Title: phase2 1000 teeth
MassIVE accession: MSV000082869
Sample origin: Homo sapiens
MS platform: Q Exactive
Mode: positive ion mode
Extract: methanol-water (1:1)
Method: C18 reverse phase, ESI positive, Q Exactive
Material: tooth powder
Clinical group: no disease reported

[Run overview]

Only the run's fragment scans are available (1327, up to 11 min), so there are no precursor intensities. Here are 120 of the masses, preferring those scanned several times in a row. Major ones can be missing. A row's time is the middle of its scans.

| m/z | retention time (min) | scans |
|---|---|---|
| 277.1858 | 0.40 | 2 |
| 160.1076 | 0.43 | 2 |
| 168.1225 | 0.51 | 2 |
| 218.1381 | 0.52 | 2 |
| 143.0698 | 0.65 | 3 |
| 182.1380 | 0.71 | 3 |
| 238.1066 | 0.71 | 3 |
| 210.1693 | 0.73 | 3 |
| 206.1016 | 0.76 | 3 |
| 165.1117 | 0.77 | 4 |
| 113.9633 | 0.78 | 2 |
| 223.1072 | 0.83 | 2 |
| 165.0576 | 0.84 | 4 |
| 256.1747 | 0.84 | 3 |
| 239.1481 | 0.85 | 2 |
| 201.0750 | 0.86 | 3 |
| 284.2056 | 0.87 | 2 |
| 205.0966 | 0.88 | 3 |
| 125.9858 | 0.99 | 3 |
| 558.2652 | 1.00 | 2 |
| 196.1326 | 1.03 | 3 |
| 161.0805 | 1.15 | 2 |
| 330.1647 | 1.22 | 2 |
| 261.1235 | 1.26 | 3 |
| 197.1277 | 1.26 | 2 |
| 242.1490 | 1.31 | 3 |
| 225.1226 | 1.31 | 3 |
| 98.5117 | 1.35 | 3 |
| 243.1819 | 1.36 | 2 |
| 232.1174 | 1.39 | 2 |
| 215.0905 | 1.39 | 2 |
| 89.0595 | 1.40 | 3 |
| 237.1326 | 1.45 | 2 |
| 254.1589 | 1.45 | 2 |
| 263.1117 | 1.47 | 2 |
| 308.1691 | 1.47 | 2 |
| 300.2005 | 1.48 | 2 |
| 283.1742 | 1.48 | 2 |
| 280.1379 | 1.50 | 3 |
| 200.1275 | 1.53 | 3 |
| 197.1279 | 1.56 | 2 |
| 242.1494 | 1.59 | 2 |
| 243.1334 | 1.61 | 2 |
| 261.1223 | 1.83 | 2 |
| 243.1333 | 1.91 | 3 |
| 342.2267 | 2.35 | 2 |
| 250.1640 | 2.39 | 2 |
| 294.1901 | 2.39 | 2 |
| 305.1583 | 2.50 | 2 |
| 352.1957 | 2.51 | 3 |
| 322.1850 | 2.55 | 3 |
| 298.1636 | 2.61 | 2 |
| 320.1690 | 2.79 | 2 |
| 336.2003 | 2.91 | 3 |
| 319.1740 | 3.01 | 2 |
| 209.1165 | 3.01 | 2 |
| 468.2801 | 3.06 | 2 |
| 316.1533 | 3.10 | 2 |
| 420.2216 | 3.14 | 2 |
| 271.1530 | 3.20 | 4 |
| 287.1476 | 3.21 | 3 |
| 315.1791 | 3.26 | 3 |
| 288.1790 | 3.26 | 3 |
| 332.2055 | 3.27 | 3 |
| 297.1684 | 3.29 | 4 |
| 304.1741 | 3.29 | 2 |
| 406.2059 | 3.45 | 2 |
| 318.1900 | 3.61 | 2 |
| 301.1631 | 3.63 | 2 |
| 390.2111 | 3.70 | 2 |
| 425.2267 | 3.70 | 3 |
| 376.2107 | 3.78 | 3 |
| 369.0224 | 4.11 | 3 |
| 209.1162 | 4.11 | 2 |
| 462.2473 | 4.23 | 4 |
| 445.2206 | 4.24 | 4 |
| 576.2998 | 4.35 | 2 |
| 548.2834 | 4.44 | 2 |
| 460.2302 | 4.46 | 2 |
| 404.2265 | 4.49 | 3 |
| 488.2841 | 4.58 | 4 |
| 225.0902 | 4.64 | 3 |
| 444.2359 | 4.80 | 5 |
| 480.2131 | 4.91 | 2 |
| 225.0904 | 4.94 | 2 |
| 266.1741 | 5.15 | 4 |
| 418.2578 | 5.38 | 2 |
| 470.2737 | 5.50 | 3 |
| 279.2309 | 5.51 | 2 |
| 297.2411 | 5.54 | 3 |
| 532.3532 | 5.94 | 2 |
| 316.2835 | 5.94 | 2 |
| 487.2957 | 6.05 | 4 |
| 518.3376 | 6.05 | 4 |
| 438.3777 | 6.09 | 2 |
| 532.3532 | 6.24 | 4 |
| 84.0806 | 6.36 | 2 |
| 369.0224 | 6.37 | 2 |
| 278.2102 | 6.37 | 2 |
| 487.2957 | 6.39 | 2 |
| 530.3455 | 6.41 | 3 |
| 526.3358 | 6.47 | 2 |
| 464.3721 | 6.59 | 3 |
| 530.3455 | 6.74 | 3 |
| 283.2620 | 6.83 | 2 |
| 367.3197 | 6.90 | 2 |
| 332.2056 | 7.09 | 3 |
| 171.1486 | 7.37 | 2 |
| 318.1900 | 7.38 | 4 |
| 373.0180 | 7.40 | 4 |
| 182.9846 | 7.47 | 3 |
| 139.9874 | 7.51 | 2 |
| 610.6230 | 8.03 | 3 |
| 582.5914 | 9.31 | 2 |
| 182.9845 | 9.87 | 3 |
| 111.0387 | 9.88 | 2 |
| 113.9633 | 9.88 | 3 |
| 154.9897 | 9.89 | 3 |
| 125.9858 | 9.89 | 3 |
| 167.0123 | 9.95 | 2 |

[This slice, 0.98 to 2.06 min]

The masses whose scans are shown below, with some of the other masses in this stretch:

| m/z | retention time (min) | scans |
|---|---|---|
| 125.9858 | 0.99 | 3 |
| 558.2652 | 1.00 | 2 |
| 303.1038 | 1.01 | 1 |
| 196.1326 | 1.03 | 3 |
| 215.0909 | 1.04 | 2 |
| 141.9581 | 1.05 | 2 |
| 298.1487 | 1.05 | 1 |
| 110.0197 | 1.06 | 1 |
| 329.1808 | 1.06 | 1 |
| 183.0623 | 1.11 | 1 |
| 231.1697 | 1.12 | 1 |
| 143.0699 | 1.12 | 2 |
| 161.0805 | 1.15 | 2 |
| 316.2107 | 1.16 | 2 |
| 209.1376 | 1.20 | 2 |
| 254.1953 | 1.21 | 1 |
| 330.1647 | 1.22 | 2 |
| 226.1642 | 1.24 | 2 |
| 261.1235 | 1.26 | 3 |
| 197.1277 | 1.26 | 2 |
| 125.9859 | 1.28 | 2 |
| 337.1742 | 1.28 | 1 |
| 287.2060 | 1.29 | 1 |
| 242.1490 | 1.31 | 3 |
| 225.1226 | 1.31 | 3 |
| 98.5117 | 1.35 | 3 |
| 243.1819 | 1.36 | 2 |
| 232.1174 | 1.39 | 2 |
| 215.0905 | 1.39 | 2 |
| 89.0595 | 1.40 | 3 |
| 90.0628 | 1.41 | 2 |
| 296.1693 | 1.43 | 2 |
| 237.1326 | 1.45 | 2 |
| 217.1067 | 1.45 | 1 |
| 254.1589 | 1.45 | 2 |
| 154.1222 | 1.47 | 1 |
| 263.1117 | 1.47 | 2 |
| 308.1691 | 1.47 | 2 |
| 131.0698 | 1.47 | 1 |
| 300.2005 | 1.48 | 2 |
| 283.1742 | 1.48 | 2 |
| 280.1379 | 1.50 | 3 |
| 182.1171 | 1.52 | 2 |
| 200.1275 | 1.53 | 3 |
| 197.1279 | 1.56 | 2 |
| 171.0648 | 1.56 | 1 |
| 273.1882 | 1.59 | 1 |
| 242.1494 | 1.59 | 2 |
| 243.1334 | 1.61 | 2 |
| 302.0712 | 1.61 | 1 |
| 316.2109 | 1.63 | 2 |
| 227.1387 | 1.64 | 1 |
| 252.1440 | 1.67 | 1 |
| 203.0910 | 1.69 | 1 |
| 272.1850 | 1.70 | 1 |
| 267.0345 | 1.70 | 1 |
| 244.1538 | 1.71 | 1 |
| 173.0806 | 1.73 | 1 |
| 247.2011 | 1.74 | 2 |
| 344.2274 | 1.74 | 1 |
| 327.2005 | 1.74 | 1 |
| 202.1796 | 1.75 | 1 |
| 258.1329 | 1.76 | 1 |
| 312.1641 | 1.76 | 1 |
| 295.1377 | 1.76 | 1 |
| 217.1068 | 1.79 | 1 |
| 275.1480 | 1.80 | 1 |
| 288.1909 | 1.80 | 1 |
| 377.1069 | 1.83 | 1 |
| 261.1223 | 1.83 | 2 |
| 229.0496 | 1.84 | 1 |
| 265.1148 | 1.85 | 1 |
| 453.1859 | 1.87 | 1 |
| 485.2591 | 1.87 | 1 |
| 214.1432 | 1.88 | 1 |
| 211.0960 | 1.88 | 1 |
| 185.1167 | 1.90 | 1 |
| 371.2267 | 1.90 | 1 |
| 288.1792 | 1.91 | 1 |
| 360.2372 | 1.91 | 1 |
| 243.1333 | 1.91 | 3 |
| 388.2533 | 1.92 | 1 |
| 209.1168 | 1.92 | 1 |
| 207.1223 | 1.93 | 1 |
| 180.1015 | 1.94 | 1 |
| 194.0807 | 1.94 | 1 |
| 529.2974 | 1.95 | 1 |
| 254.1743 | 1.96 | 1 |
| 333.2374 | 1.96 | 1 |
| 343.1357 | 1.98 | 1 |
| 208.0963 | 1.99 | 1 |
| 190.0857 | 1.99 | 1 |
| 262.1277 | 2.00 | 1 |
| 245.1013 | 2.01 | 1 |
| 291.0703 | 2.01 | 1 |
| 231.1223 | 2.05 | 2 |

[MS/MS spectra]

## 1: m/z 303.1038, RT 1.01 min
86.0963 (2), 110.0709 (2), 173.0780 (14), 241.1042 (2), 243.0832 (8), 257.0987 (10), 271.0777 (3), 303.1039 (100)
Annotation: Neutral losses: CH4O to 271.0777, CH2O2 to 257.0987, C2H4O2 to 243.0832. Low-mass fragments fit 110.0709 C5H8N3+, 86.0963 C5H12N+. Candidate ion formulas, none certain: C9H15N6O6+, score 0.29.

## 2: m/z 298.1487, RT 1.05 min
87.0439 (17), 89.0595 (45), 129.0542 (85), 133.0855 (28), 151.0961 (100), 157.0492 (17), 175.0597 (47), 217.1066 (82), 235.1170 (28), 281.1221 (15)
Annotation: C11H24NO8+; most likely C11H20O8 as [M+NH4]+. No structure assigned.
Peak assignments: 87.0439: C4H7O2+; 89.0595: C4H9O2+; 129.0542: C6H9O3+; 133.0855: C6H13O3+; 151.0961: C6H15O4+; 157.0492: C7H9O4+; 217.1066: C10H17O5+; 235.1170: C10H19O6+ loss of CH5NO2; 281.1221: C11H21O8+ loss of NH3

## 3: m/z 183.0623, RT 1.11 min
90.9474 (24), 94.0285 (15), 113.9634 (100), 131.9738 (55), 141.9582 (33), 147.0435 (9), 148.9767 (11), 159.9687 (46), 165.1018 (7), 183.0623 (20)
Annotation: Ion formula probably C7H12NaO4+. Much of the strong signal is not assigned to this ion.

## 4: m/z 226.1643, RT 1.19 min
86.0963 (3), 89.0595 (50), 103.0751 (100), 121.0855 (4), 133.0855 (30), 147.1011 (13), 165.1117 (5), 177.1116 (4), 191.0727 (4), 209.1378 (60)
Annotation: [M+NH4]+ of C9H20O5; a weak lead is COCCOCCOCCOCCO or something close to it.
Peak assignments: 89.0595: C4H9O2+; 103.0751: C5H11O2+; 133.0855: C6H13O3+; 147.1011: C7H15O3+; 165.1117: C7H17O4+ loss of C2H7NO; 209.1378: C9H21O5+ loss of NH3
Ranked candidates for C9H20O5 [M+NH4]+: COCCOCCOCCOCCO (0.42); not listed (0.58)

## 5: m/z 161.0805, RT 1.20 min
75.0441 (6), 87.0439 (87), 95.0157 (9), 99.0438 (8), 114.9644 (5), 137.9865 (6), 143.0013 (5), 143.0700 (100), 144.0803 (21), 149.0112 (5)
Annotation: C7H13O4+; most likely C7H12O4 as [M+H]+. No structure assigned.
Peak assignments: 75.0441: C3H7O2+ loss of C4H6O2; 87.0439: C4H7O2+ loss of C3H6O2; 99.0438: C5H7O2+ loss of C2H6O2; 143.0700: C7H11O3+ loss of H2O
Ranked candidates for C7H12O4 [M+H]+: 1,3-dihydroxypropan-2-yl (Z)-but-2-enoate, CC=CC(=O)OC(CO)CO (0.10); 2,3-dihydroxypropyl 2-methylprop-2-enoate, C=C(C)C(=O)OCC(O)CO (0.04); 2,3-dihydroxypropyl but-3-enoate, C=CCC(=O)OCC(O)CO (0.04); not listed (0.82)

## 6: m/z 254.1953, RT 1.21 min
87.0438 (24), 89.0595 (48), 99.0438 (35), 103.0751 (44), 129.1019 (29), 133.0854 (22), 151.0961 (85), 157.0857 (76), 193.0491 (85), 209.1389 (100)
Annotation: Neutral losses: C2H7N to 209.1389. Low-mass fragments fit 151.0961 C6H15O4+, 129.1019 C6H13N2O+.

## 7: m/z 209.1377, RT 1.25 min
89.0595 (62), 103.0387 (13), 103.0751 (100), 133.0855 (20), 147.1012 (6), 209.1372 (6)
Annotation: Appears at about the same time as scan 4, and the two masses fit one molecule, C9H20O5, as [M+NH4]+ there and [M+H]+ here. The ion is then C9H21O5+.
Peak assignments: 89.0595: C4H9O2+; 103.0387: C4H7O3+; 103.0751: C5H11O2+; 133.0855: C6H13O3+ loss of C3H8O2; 147.1012: C7H15O3+ loss of C2H6O2; 209.1372: C9H21O5+ precursor

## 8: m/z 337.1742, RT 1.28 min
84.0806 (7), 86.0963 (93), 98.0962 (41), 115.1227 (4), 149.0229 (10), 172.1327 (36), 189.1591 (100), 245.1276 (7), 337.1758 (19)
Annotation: Ion formula probably C17H25N2O5+.
Peak assignments: 84.0806: C5H10N+; 86.0963: C5H12N+; 98.0962: C6H12N+; 149.0229: C8H5O3+; 172.1327: C9H18NO2+; 189.1591: C9H21N2O2+; 245.1276: C14H17N2O2+ loss of C3H8O3; 337.1758: C17H25N2O5+ precursor

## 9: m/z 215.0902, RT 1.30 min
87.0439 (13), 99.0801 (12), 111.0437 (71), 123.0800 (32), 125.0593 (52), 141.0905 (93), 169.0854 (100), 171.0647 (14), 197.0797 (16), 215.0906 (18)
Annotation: C10H15O5+; most likely C10H14O5 as [M+H]+. No structure assigned.
Peak assignments: 87.0439: C4H7O2+; 99.0801: C6H11O+; 111.0437: C6H7O2+; 123.0800: C8H11O+ loss of C2H4O4; 125.0593: C7H9O2+ loss of C3H6O3; 141.0905: C8H13O2+ loss of C2H2O3; 169.0854: C9H13O3+ loss of CH2O2; 171.0647: C8H11O4+ loss of C2H4O; 197.0797: C10H13O4+ loss of H2O; 215.0906: C10H15O5+ precursor

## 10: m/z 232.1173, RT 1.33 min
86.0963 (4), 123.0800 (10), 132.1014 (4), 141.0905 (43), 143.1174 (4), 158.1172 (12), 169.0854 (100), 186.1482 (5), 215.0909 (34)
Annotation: Elutes with scan 9, and together they fit one molecule, C10H14O5, as [M+H]+ there and [M+NH4]+ here. The ion is then C10H18NO5+.
Peak assignments: 123.0800: C8H11O+; 141.0905: C8H13O2+ loss of C2H5NO3; 158.1172: C8H16NO2+ loss of C2H2O3; 169.0854: C9H13O3+ loss of CH5NO2; 215.0909: C10H15O5+ loss of NH3

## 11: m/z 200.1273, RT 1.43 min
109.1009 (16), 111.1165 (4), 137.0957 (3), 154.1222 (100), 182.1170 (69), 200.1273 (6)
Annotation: C10H18NO3+; most likely C10H17NO3 as [M+H]+. No structure assigned.
Peak assignments: 109.1009: C8H13+ loss of C2H5NO3; 111.1165: C8H15+ loss of C2H3NO3; 154.1222: C9H16NO+ loss of CH2O2; 182.1170: C10H16NO2+ loss of H2O; 200.1273: C10H18NO3+ precursor

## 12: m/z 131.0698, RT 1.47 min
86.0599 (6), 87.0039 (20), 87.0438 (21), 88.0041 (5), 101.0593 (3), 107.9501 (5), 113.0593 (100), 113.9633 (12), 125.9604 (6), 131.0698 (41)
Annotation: C6H11O3+; most likely C6H10O3 as [M+H]+. No structure assigned.
Peak assignments: 87.0438: C4H7O2+ loss of C2H4O; 113.0593: C6H9O2+ loss of H2O; 131.0698: C6H11O3+ precursor
Ranked candidates for C6H10O3 [M+H]+: (Hydroxyethyl)methacrylate, C=C(C)C(=O)OCCO (0.22); not listed (0.78)

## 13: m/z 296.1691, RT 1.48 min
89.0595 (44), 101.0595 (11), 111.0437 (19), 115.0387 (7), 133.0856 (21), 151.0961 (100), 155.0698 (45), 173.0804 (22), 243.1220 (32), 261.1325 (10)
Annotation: C12H26NO7+; most likely C12H22O7 as [M+NH4]+. No structure assigned.
Peak assignments: 89.0595: C4H9O2+; 101.0595: C5H9O2+; 111.0437: C6H7O2+; 115.0387: C5H7O3+; 133.0856: C6H13O3+; 151.0961: C6H15O4+; 155.0698: C8H11O3+; 243.1220: C12H19O5+ loss of 2 H2O + NH3; 261.1325: C12H21O6+ loss of H2O + NH3

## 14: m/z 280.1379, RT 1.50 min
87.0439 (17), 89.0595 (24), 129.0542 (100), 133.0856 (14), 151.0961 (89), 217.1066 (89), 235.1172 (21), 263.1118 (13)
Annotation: Ion formula probably C11H22NO7+.
Peak assignments: 87.0439: C4H7O2+; 89.0595: C4H9O2+; 129.0542: C6H9O3+; 133.0856: C6H13O3+; 151.0961: C6H15O4+; 217.1066: C10H17O5+ loss of CH5NO2; 235.1172: C10H19O6+ loss of CH3NO; 263.1118: C11H19O7+ loss of NH3

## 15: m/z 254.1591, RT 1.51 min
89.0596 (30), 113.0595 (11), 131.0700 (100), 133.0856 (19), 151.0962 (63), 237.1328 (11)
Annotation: Composition C10H24NO6+; not identified further.
Peak assignments: 89.0596: C4H9O2+; 113.0595: C6H9O2+; 131.0700: C6H11O3+; 133.0856: C6H13O3+; 151.0962: C6H15O4+; 237.1328: C10H21O6+ loss of NH3

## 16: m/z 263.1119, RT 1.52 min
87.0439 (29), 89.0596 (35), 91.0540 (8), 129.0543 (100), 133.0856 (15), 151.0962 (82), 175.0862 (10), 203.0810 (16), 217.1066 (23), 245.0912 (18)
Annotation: Composition C11H19O7+; not identified further.
Peak assignments: 87.0439: C4H7O2+; 89.0596: C4H9O2+; 91.0540: C7H7+; 129.0543: C6H9O3+; 133.0856: C6H13O3+; 151.0962: C6H15O4+; 217.1066: C10H17O5+ loss of CH2O2
Ranked candidates for C11H18O7 [M+H]+: O=C1CCC(O)C(=O)OCCOCCOCCO1 (in silico) (0.08); CC(=COCCOCCOCCO)C(=O)OC=O (0.04); 1,4,7,10,13-pentaoxacyclohexadecane-14,16-dione, O=C1CC(=O)OCCOCCOCCOCCO1 (0.03); not listed (0.85)

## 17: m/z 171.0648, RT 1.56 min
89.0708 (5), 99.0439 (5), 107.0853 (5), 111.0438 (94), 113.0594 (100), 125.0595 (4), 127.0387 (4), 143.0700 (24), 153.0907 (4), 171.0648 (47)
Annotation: Composition C8H11O4+; not identified further.
Peak assignments: 99.0439: C5H7O2+ loss of C3H4O2; 111.0438: C6H7O2+ loss of C2H4O2; 113.0594: C6H9O2+ loss of C2H2O2; 143.0700: C7H11O3+ loss of CO; 171.0648: C8H11O4+ precursor

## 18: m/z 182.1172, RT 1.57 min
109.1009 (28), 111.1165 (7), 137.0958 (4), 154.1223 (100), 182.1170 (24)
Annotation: Elutes with scan 11, and together they fit one molecule, C10H17NO3, as [M+H]+ there and [M+H-H2O]+ here. That would make the ion C10H16NO2+.
Peak assignments: 109.1009: C8H13+ loss of C2H3NO2; 111.1165: C8H15+ loss of C2HNO2; 137.0958: C9H13O+ loss of CH3NO; 154.1223: C9H16NO+ loss of CO; 182.1170: C10H16NO2+ precursor

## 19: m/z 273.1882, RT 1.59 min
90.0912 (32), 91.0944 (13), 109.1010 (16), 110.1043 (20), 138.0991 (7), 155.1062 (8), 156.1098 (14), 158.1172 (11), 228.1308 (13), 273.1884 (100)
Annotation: Neutral losses: C2H7N to 228.1308. Low-mass fragments fit 155.1062 C9H15O2+, 109.1010 C8H13+, 90.0912 C4H12NO+.

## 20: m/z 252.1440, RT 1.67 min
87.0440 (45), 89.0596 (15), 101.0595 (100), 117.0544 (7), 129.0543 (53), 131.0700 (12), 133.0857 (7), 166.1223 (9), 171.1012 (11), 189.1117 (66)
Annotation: C10H22NO6+; most likely C10H18O6 as [M+NH4]+. No structure assigned.
Peak assignments: 87.0440: C4H7O2+; 89.0596: C4H9O2+; 101.0595: C5H9O2+; 117.0544: C5H9O3+; 129.0543: C6H9O3+; 131.0700: C6H11O3+; 133.0857: C6H13O3+; 171.1012: C9H15O3+; 189.1117: C9H17O4+ loss of CH5NO2

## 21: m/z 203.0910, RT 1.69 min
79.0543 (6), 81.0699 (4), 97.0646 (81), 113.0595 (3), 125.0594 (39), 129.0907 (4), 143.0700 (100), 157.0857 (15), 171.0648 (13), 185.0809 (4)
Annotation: C9H15O5+; most likely C9H14O5 as [M+H]+. No structure assigned.
Peak assignments: 79.0543: C6H7+; 97.0646: C6H9O+; 125.0594: C7H9O2+ loss of C2H6O3; 129.0907: C7H13O2+ loss of C2H2O3; 143.0700: C7H11O3+ loss of C2H4O2; 157.0857: C8H13O3+ loss of CH2O2; 171.0648: C8H11O4+ loss of CH4O

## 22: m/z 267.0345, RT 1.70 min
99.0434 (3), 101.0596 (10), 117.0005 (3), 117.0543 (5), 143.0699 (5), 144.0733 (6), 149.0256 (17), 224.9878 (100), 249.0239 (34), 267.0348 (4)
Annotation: Neutral losses: H2O to 249.0239, C3H6 to 224.9878. Candidate ion formulas, none certain: C8H11O10+, score 0.73; C9H15O5S2+, score 0.11. Assuming C8H11O10+: peaks explained: 249.0239 C8H9O9+, 117.0543 C5H9O3+, 101.0596 C5H9O2+.

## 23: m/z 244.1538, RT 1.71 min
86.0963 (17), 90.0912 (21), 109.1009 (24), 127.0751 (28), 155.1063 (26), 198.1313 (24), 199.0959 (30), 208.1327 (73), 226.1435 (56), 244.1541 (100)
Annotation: Composition C12H22NO4+; not identified further.
Peak assignments: 86.0963: C5H12N+; 90.0912: C4H12NO+; 109.1009: C8H13+; 127.0751: C7H11O2+; 155.1063: C9H15O2+ loss of C3H7NO2; 199.0959: C10H15O4+ loss of C2H7N; 208.1327: C12H18NO2+ loss of 2 H2O; 226.1435: C12H20NO3+ loss of H2O; 244.1541: C12H22NO4+ precursor

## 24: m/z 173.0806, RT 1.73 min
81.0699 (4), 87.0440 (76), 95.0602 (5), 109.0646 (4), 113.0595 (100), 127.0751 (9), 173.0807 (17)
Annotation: Composition C8H13O4+; not identified further.
Peak assignments: 87.0440: C4H7O2+ loss of C4H6O2; 113.0595: C6H9O2+ loss of C2H4O2; 127.0751: C7H11O2+ loss of CH2O2; 173.0807: C8H13O4+ precursor

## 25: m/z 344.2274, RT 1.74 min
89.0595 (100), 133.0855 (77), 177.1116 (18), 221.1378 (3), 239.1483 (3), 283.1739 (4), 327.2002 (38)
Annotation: [M+NH4]+ of C14H30O8: heptaethylene glycol, OCCOCCOCCOCCOCCOCCOCCO.
Peak assignments: 89.0595: C4H9O2+ (*CCOCCO); 133.0855: C6H13O3+ (*CCOCCOCCO); 177.1116: C8H17O4+ (*CCOCCOCCOCCO); 327.2002: C14H31O8+ loss of NH3
Ranked candidates for C14H30O8 [M+NH4]+: heptaethylene glycol, OCCOCCOCCOCCOCCOCCOCCO (0.96); not listed (0.04)

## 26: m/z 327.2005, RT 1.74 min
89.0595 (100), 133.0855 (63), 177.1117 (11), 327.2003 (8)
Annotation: Comes out with scan 25, and together they fit one molecule, C14H30O8, as [M+NH4]+ there and [M+H]+ here. That would make the ion C14H31O8+.
Peak assignments: 89.0595: C4H9O2+; 133.0855: C6H13O3+; 177.1117: C8H17O4+; 327.2003: C14H31O8+ precursor

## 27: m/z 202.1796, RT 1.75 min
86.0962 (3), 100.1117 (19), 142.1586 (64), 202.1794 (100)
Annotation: C11H24NO2+; most likely C11H23NO2 as [M+H]+. No structure assigned.
Peak assignments: 86.0962: C5H12N+; 100.1117: C6H14N+; 142.1586: C9H20N+ loss of C2H4O2; 202.1794: C11H24NO2+ precursor

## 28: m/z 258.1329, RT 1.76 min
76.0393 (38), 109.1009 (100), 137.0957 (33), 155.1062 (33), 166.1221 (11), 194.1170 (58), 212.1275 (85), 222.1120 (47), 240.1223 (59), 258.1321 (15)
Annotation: C12H20NO5+; most likely C12H19NO5 as [M+H]+. No structure assigned.
Peak assignments: 76.0393: C2H6NO2+; 109.1009: C8H13+; 137.0957: C9H13O+; 155.1062: C9H15O2+; 166.1221: C10H16NO+ loss of C2H4O4; 194.1170: C11H16NO2+ loss of CH2O2 + H2O; 212.1275: C11H18NO3+ loss of CH2O2; 222.1120: C12H16NO3+ loss of 2 H2O; 240.1223: C12H18NO4+ loss of H2O; 258.1321: C12H20NO5+ precursor

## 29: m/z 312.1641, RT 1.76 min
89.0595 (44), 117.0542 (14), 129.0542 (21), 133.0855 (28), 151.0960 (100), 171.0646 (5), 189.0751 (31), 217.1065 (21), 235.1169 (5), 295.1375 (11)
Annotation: C12H26NO8+; most likely C12H22O8 as [M+NH4]+. No structure assigned.
Peak assignments: 89.0595: C4H9O2+; 117.0542: C5H9O3+; 129.0542: C6H9O3+; 133.0855: C6H13O3+; 151.0960: C6H15O4+; 171.0646: C8H11O4+; 217.1065: C10H17O5+; 235.1169: C10H19O6+ loss of C2H7NO2; 295.1375: C12H23O8+ loss of NH3

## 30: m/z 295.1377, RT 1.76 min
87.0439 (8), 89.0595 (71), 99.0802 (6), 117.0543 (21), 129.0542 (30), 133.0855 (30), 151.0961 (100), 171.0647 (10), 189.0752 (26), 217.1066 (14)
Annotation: Appears at about the same time as scan 29, and the two masses fit one molecule, C12H22O8, as [M+NH4]+ there and [M+H]+ here. That would make the ion C12H23O8+.
Peak assignments: 87.0439: C4H7O2+; 89.0595: C4H9O2+; 99.0802: C6H11O+; 117.0543: C5H9O3+; 129.0542: C6H9O3+; 133.0855: C6H13O3+; 151.0961: C6H15O4+; 189.0752: C8H13O5+; 217.1066: C10H17O5+ loss of C2H6O3

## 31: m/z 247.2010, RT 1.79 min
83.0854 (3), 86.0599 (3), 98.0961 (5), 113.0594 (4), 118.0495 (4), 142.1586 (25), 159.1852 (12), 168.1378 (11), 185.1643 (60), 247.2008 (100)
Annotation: C12H27N2O3+; most likely C12H26N2O3 as [M+H]+. No structure assigned.
Peak assignments: 83.0854: C6H11+; 86.0599: C4H8NO+; 98.0961: C6H12N+; 113.0594: C6H9O2+; 118.0495: C4H8NO3+; 142.1586: C9H20N+; 159.1852: C9H23N2+ loss of C3H4O3; 168.1378: C10H18NO+; 185.1643: C10H21N2O+ loss of C2H6O2; 247.2008: C12H27N2O3+ precursor
Ranked candidates for C12H26N2O3 [M+H]+: NCCCCCCCCCNC(=O)OCCO (in silico) (0.13); not listed (0.87)

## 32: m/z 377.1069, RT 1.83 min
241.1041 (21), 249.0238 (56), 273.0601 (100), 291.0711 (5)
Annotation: Candidate ion formulas, none certain: C16H17N4O7+, score 0.08.

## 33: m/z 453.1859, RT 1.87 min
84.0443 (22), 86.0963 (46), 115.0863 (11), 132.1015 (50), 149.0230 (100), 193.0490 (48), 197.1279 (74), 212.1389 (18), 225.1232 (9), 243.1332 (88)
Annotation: Low-mass fragments fit 132.1015 C6H14NO2+, 115.0863 C5H11N2O+, 86.0963 C5H12N+, 84.0443 C4H6NO+. Often a marker: 86.0963 (leucine or isoleucine immonium), 84.0443 (glutamate or glutamine fragment); isomers are possible. Candidate ion formulas, none certain: C22H25N6O5+, score 0.15.

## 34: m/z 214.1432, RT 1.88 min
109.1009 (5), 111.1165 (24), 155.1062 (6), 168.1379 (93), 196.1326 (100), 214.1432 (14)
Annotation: C11H20NO3+; most likely C11H19NO3 as [M+H]+. No structure assigned.
Peak assignments: 109.1009: C8H13+; 111.1165: C8H15+; 155.1062: C9H15O2+ loss of C2H5NO; 168.1379: C10H18NO+ loss of CH2O2; 196.1326: C11H18NO2+ loss of H2O; 214.1432: C11H20NO3+ precursor
Ranked candidates for C11H19NO3 [M+H]+: CNC(=O)C1CCC(C)(C(=O)O)C1(C)C (0.10); CNC(=O)C1(C)CCC(C(=O)O)C1(C)C (0.04); not listed (0.86)

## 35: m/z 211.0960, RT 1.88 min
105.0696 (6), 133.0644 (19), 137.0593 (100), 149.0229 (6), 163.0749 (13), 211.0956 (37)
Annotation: Composition C11H15O4+; not identified further.
Peak assignments: 105.0696: C8H9+; 133.0644: C9H9O+ loss of C2H6O3; 137.0593: C8H9O2+ loss of C3H6O2; 149.0229: C8H5O3+; 163.0749: C10H11O2+ loss of CH4O2; 211.0956: C11H15O4+ precursor

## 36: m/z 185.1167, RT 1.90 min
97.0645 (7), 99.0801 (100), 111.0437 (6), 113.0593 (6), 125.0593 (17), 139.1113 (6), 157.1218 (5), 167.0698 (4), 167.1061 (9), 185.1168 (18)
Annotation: Composition C10H17O3+; not identified further.
Peak assignments: 97.0645: C6H9O+ loss of C4H8O2; 99.0801: C6H11O+ loss of C4H6O2; 111.0437: C6H7O2+ loss of C4H10O; 113.0593: C6H9O2+ loss of C4H8O; 125.0593: C7H9O2+ loss of C3H8O; 139.1113: C9H15O+ loss of CH2O2; 157.1218: C9H17O2+ loss of CO; 167.1061: C10H15O2+ loss of H2O; 185.1168: C10H17O3+ precursor

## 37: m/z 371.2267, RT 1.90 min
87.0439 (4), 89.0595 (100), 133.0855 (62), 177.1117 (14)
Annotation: [M+H]+ of C16H34O9: Octaethylene glycol, OCCOCCOCCOCCOCCOCCOCCOCCO.
Peak assignments: 89.0595: C4H9O2+ (*CCOCCO); 133.0855: C6H13O3+ (*CCOCCOCCO); 177.1117: C8H17O4+ (*CCOCCOCCOCCO)
Ranked candidates for C16H34O9 [M+H]+: Octaethylene glycol, OCCOCCOCCOCCOCCOCCOCCOCCO (0.92); not listed (0.08)

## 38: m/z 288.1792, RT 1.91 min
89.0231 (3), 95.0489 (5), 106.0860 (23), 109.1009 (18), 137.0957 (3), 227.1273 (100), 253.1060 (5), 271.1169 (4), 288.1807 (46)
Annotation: Ion formula probably C14H26NO5+. Another ion of the same compound would help confirm this.
Peak assignments: 95.0489: C6H7O+; 106.0860: C4H12NO2+; 109.1009: C8H13+; 227.1273: C12H19O4+ loss of C2H7NO; 288.1807: C14H26NO5+ precursor

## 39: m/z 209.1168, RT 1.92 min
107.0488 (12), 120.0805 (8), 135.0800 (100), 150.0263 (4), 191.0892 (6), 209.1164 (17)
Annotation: Composition C12H17O3+; not identified further.
Peak assignments: 107.0488: C7H7O+; 135.0800: C9H11O+ loss of C3H6O2; 209.1164: C12H17O3+ precursor

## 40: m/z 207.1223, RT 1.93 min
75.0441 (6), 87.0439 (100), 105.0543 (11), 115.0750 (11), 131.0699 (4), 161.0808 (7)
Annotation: C9H19O5+; most likely C9H18O5 as [M+H]+. No structure assigned.
Peak assignments: 75.0441: C3H7O2+; 87.0439: C4H7O2+; 105.0543: C4H9O3+; 115.0750: C6H11O2+ loss of C3H8O3; 131.0699: C6H11O3+ loss of C3H8O2; 161.0808: C7H13O4+ loss of C2H6O

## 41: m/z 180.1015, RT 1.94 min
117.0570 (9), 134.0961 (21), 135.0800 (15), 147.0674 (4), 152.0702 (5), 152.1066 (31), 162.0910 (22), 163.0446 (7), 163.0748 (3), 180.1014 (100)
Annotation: C10H14NO2+; most likely C10H13NO2 as [M+H]+. No structure assigned.
Peak assignments: 117.0570: C8H7N+•; 134.0961: C9H12N+ loss of CH2O2; 135.0800: C9H11O+ loss of CH3NO; 147.0674: C9H9NO+•; 152.0702: C8H10NO2+ loss of C2H4; 152.1066: C9H14NO+ loss of CO; 162.0910: C10H12NO+ loss of H2O; 163.0748: C10H11O2+ loss of NH3; 180.1014: C10H14NO2+ precursor

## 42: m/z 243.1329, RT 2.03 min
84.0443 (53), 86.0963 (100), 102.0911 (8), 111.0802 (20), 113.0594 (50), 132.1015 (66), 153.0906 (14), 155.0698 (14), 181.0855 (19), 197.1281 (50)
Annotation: Composition C11H19N2O4+; not identified further.
Peak assignments: 84.0443: C4H6NO+; 86.0963: C5H12N+; 102.0911: C5H12NO+; 111.0802: C7H11O+; 113.0594: C6H9O2+; 132.1015: C6H14NO2+; 153.0906: C9H13O2+ loss of C2H6N2O2; 155.0698: C8H11O3+ loss of C3H8N2O; 181.0855: C10H13O3+ loss of CH6N2O; 197.1281: C10H17N2O2+ loss of CH2O2
Ranked candidates: Pyroglutamylleucine, CC(C)CC(NC(=O)C1CCC(=O)N1)C(=O)O as [M+H]+ (0.22); CC(C)CC1NC(=O)C(CCC(=O)O)NC1=O as [M+H]+ (0.11); Glu-Leu, CC(C)CC(NC(=O)C(N)CCC(=O)O)C(=O)O as [M+H-H2O]+ (0.06); PyroglutamylIsoleucine, CCC(C)C(NC(=O)C1CCC(=O)N1)C(=O)O as [M+H]+ (0.04); not listed (0.57)

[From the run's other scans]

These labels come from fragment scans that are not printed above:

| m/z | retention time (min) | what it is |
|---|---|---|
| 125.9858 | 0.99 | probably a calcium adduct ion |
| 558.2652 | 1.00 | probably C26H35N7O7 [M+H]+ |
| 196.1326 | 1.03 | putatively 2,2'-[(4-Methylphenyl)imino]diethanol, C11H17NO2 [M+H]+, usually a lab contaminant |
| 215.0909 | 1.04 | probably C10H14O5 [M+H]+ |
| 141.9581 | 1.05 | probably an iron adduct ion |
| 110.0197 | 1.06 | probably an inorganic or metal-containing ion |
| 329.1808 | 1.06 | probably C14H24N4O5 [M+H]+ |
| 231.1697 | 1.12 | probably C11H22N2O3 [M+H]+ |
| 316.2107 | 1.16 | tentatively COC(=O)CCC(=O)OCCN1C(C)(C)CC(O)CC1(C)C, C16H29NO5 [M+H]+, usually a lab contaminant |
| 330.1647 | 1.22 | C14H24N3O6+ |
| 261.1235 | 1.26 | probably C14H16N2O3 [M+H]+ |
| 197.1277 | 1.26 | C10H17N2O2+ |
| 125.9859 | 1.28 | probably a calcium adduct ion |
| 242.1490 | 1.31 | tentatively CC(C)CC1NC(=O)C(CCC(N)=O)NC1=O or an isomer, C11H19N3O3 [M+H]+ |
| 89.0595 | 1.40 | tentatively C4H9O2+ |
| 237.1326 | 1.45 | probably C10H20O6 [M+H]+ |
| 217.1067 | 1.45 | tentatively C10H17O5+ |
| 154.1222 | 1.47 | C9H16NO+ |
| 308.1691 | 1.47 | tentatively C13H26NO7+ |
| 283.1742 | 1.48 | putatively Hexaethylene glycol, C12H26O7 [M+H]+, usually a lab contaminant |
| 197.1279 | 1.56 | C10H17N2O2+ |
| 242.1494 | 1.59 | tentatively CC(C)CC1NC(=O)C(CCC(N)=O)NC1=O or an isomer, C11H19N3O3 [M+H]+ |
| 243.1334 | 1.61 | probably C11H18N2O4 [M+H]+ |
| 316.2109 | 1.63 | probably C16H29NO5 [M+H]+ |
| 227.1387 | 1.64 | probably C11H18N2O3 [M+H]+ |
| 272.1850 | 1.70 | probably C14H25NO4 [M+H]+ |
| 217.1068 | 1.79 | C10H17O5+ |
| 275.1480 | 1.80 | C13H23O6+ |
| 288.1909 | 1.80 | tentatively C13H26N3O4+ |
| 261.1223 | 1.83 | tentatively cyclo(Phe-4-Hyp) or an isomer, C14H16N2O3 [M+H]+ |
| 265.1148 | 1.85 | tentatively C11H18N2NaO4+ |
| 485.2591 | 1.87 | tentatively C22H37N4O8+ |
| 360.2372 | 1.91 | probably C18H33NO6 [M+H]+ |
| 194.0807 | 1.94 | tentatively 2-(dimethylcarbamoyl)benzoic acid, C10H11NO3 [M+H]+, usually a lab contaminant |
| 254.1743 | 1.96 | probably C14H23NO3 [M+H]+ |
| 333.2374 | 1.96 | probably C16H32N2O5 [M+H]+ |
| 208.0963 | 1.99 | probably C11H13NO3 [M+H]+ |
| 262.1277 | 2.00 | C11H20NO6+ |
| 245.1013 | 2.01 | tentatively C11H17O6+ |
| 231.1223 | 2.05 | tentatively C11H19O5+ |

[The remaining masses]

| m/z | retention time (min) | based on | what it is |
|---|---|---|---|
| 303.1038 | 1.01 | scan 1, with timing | probably [M+Na]+ of the molecule that gives 298.1487 (C11H20O8) |
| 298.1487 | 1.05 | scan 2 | probably C11H20O8 [M+NH4]+ |
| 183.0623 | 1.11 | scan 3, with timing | probably [M+Na]+ of the molecule that gives 161.0805 (C7H12O4) |
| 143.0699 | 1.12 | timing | probably [M+H-H2O]+ of the molecule that gives 161.0805 (C7H12O4) |
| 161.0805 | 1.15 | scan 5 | probably C7H12O4 [M+H]+ |
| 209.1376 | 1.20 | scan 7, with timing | probably [M+H]+ of the molecule that gives 226.1642 (tentatively COCCOCCOCCOCCO or an isomer), usually a lab contaminant |
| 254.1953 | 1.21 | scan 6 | unassigned |
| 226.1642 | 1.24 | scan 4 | tentatively COCCOCCOCCOCCO or an isomer, C9H20O5 [M+NH4]+, usually a lab contaminant |
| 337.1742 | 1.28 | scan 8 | tentatively C17H25N2O5+ |
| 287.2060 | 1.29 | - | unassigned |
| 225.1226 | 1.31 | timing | probably [M+H-NH3]+ of the molecule that gives 242.1490 (tentatively CC(C)CC1NC(=O)C(CCC(N)=O)NC1=O or an isomer) |
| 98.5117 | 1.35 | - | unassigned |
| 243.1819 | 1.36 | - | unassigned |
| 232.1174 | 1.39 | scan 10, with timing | probably [M+NH4]+ of the molecule that gives 215.0905 (C10H14O5) |
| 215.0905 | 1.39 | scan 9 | probably C10H14O5 [M+H]+ |
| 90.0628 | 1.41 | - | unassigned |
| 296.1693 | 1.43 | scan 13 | probably C12H22O7 [M+NH4]+ |
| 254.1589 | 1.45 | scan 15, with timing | probably [M+NH4]+ of the molecule that gives 237.1326 (C10H20O6) |
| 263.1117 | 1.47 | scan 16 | C11H19O7+ |
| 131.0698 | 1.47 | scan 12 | probably C6H10O3 [M+H]+ |
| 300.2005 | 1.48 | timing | probably [M+NH4]+ of the molecule that gives 283.1742 (putatively Hexaethylene glycol), usually a lab contaminant |
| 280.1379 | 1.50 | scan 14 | tentatively C11H22NO7+ |
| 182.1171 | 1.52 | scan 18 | C10H16NO2+ |
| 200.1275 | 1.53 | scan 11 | probably C10H17NO3 [M+H]+ |
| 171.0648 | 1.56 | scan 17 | C8H11O4+ |
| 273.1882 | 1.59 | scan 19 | unassigned |
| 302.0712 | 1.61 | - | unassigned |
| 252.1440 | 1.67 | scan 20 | probably C10H18O6 [M+NH4]+ |
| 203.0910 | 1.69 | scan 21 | probably C9H14O5 [M+H]+ |
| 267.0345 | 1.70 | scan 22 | unassigned |
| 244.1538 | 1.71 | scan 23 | C12H22NO4+ |
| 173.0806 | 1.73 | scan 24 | C8H13O4+ |
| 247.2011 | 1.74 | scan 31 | probably C12H26N2O3 [M+H]+ |
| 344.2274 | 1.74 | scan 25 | heptaethylene glycol, C14H30O8 [M+NH4]+, usually a lab contaminant |
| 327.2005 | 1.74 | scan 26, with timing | probably [M+H]+ of the molecule that gives 344.2274 (heptaethylene glycol), usually a lab contaminant |
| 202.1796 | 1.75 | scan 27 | probably C11H23NO2 [M+H]+ |
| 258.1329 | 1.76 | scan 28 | probably C12H19NO5 [M+H]+ |
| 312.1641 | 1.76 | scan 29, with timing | probably [M+NH4]+ of the molecule that gives 295.1377 (C12H22O8) |
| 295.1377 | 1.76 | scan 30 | probably C12H22O8 [M+H]+ |
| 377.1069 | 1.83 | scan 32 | unassigned |
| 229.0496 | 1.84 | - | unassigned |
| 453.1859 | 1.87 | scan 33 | unassigned |
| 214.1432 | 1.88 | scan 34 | probably C11H19NO3 [M+H]+ |
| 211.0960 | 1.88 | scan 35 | C11H15O4+ |
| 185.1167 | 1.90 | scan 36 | C10H17O3+ |
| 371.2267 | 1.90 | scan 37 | Octaethylene glycol, C16H34O9 [M+H]+, usually a lab contaminant |
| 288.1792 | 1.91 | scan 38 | tentatively C14H26NO5+ |
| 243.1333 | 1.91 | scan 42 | C11H19N2O4+ |
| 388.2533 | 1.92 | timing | probably [M+NH4]+ of the molecule that gives 371.2267 (Octaethylene glycol), usually a lab contaminant |
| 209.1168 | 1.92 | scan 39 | C12H17O3+ |
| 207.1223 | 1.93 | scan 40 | probably C9H18O5 [M+H]+ |
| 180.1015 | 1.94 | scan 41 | probably C10H13NO2 [M+H]+ |
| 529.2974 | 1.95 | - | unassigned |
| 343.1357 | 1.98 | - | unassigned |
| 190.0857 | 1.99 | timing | probably [M+H-H2O]+ of the molecule that gives 208.0963 (C11H13NO3) |
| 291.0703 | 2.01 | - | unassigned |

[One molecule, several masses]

- At 1.05 min, 2 masses probably come from one molecule, C11H20O8: 298.1487 [M+NH4]+ and 303.1038 [M+Na]+.
- At 1.15 min, 3 masses probably come from one molecule, C7H12O4: 161.0805 [M+H]+, 183.0623 [M+Na]+ and 143.0699 [M+H-H2O]+.
- At 1.24 min, 2 masses probably come from one molecule, tentatively COCCOCCOCCOCCO or an isomer (C9H20O5), usually a lab contaminant: 226.1642 [M+NH4]+ and 209.1376 [M+H]+.
- At 1.31 min, 2 masses probably come from one molecule, tentatively CC(C)CC1NC(=O)C(CCC(N)=O)NC1=O or an isomer (C11H19N3O3): 242.1490 [M+H]+ and 225.1226 [M+H-NH3]+.
- At 1.39 min, 2 masses probably come from one molecule, C10H14O5: 215.0905 [M+H]+ and 232.1174 [M+NH4]+.
- At 1.45 min, 2 masses probably come from one molecule, C10H20O6: 237.1326 [M+H]+ and 254.1589 [M+NH4]+.
- At 1.48 min, 2 masses probably come from one molecule, putatively Hexaethylene glycol (C12H26O7), usually a lab contaminant: 283.1742 [M+H]+ and 300.2005 [M+NH4]+.
- At 1.74 min, 2 masses probably come from one molecule, heptaethylene glycol (C14H30O8), usually a lab contaminant: 344.2274 [M+NH4]+ and 327.2005 [M+H]+.
- At 1.76 min, 2 masses probably come from one molecule, C12H22O8: 295.1377 [M+H]+ and 312.1641 [M+NH4]+.
- At 1.90 min, 2 masses probably come from one molecule, Octaethylene glycol (C16H34O9), usually a lab contaminant: 371.2267 [M+H]+ and 388.2533 [M+NH4]+.
- At 1.99 min, 2 masses probably come from one molecule, C11H13NO3: 208.0963 [M+H]+ and 190.0857 [M+H-H2O]+.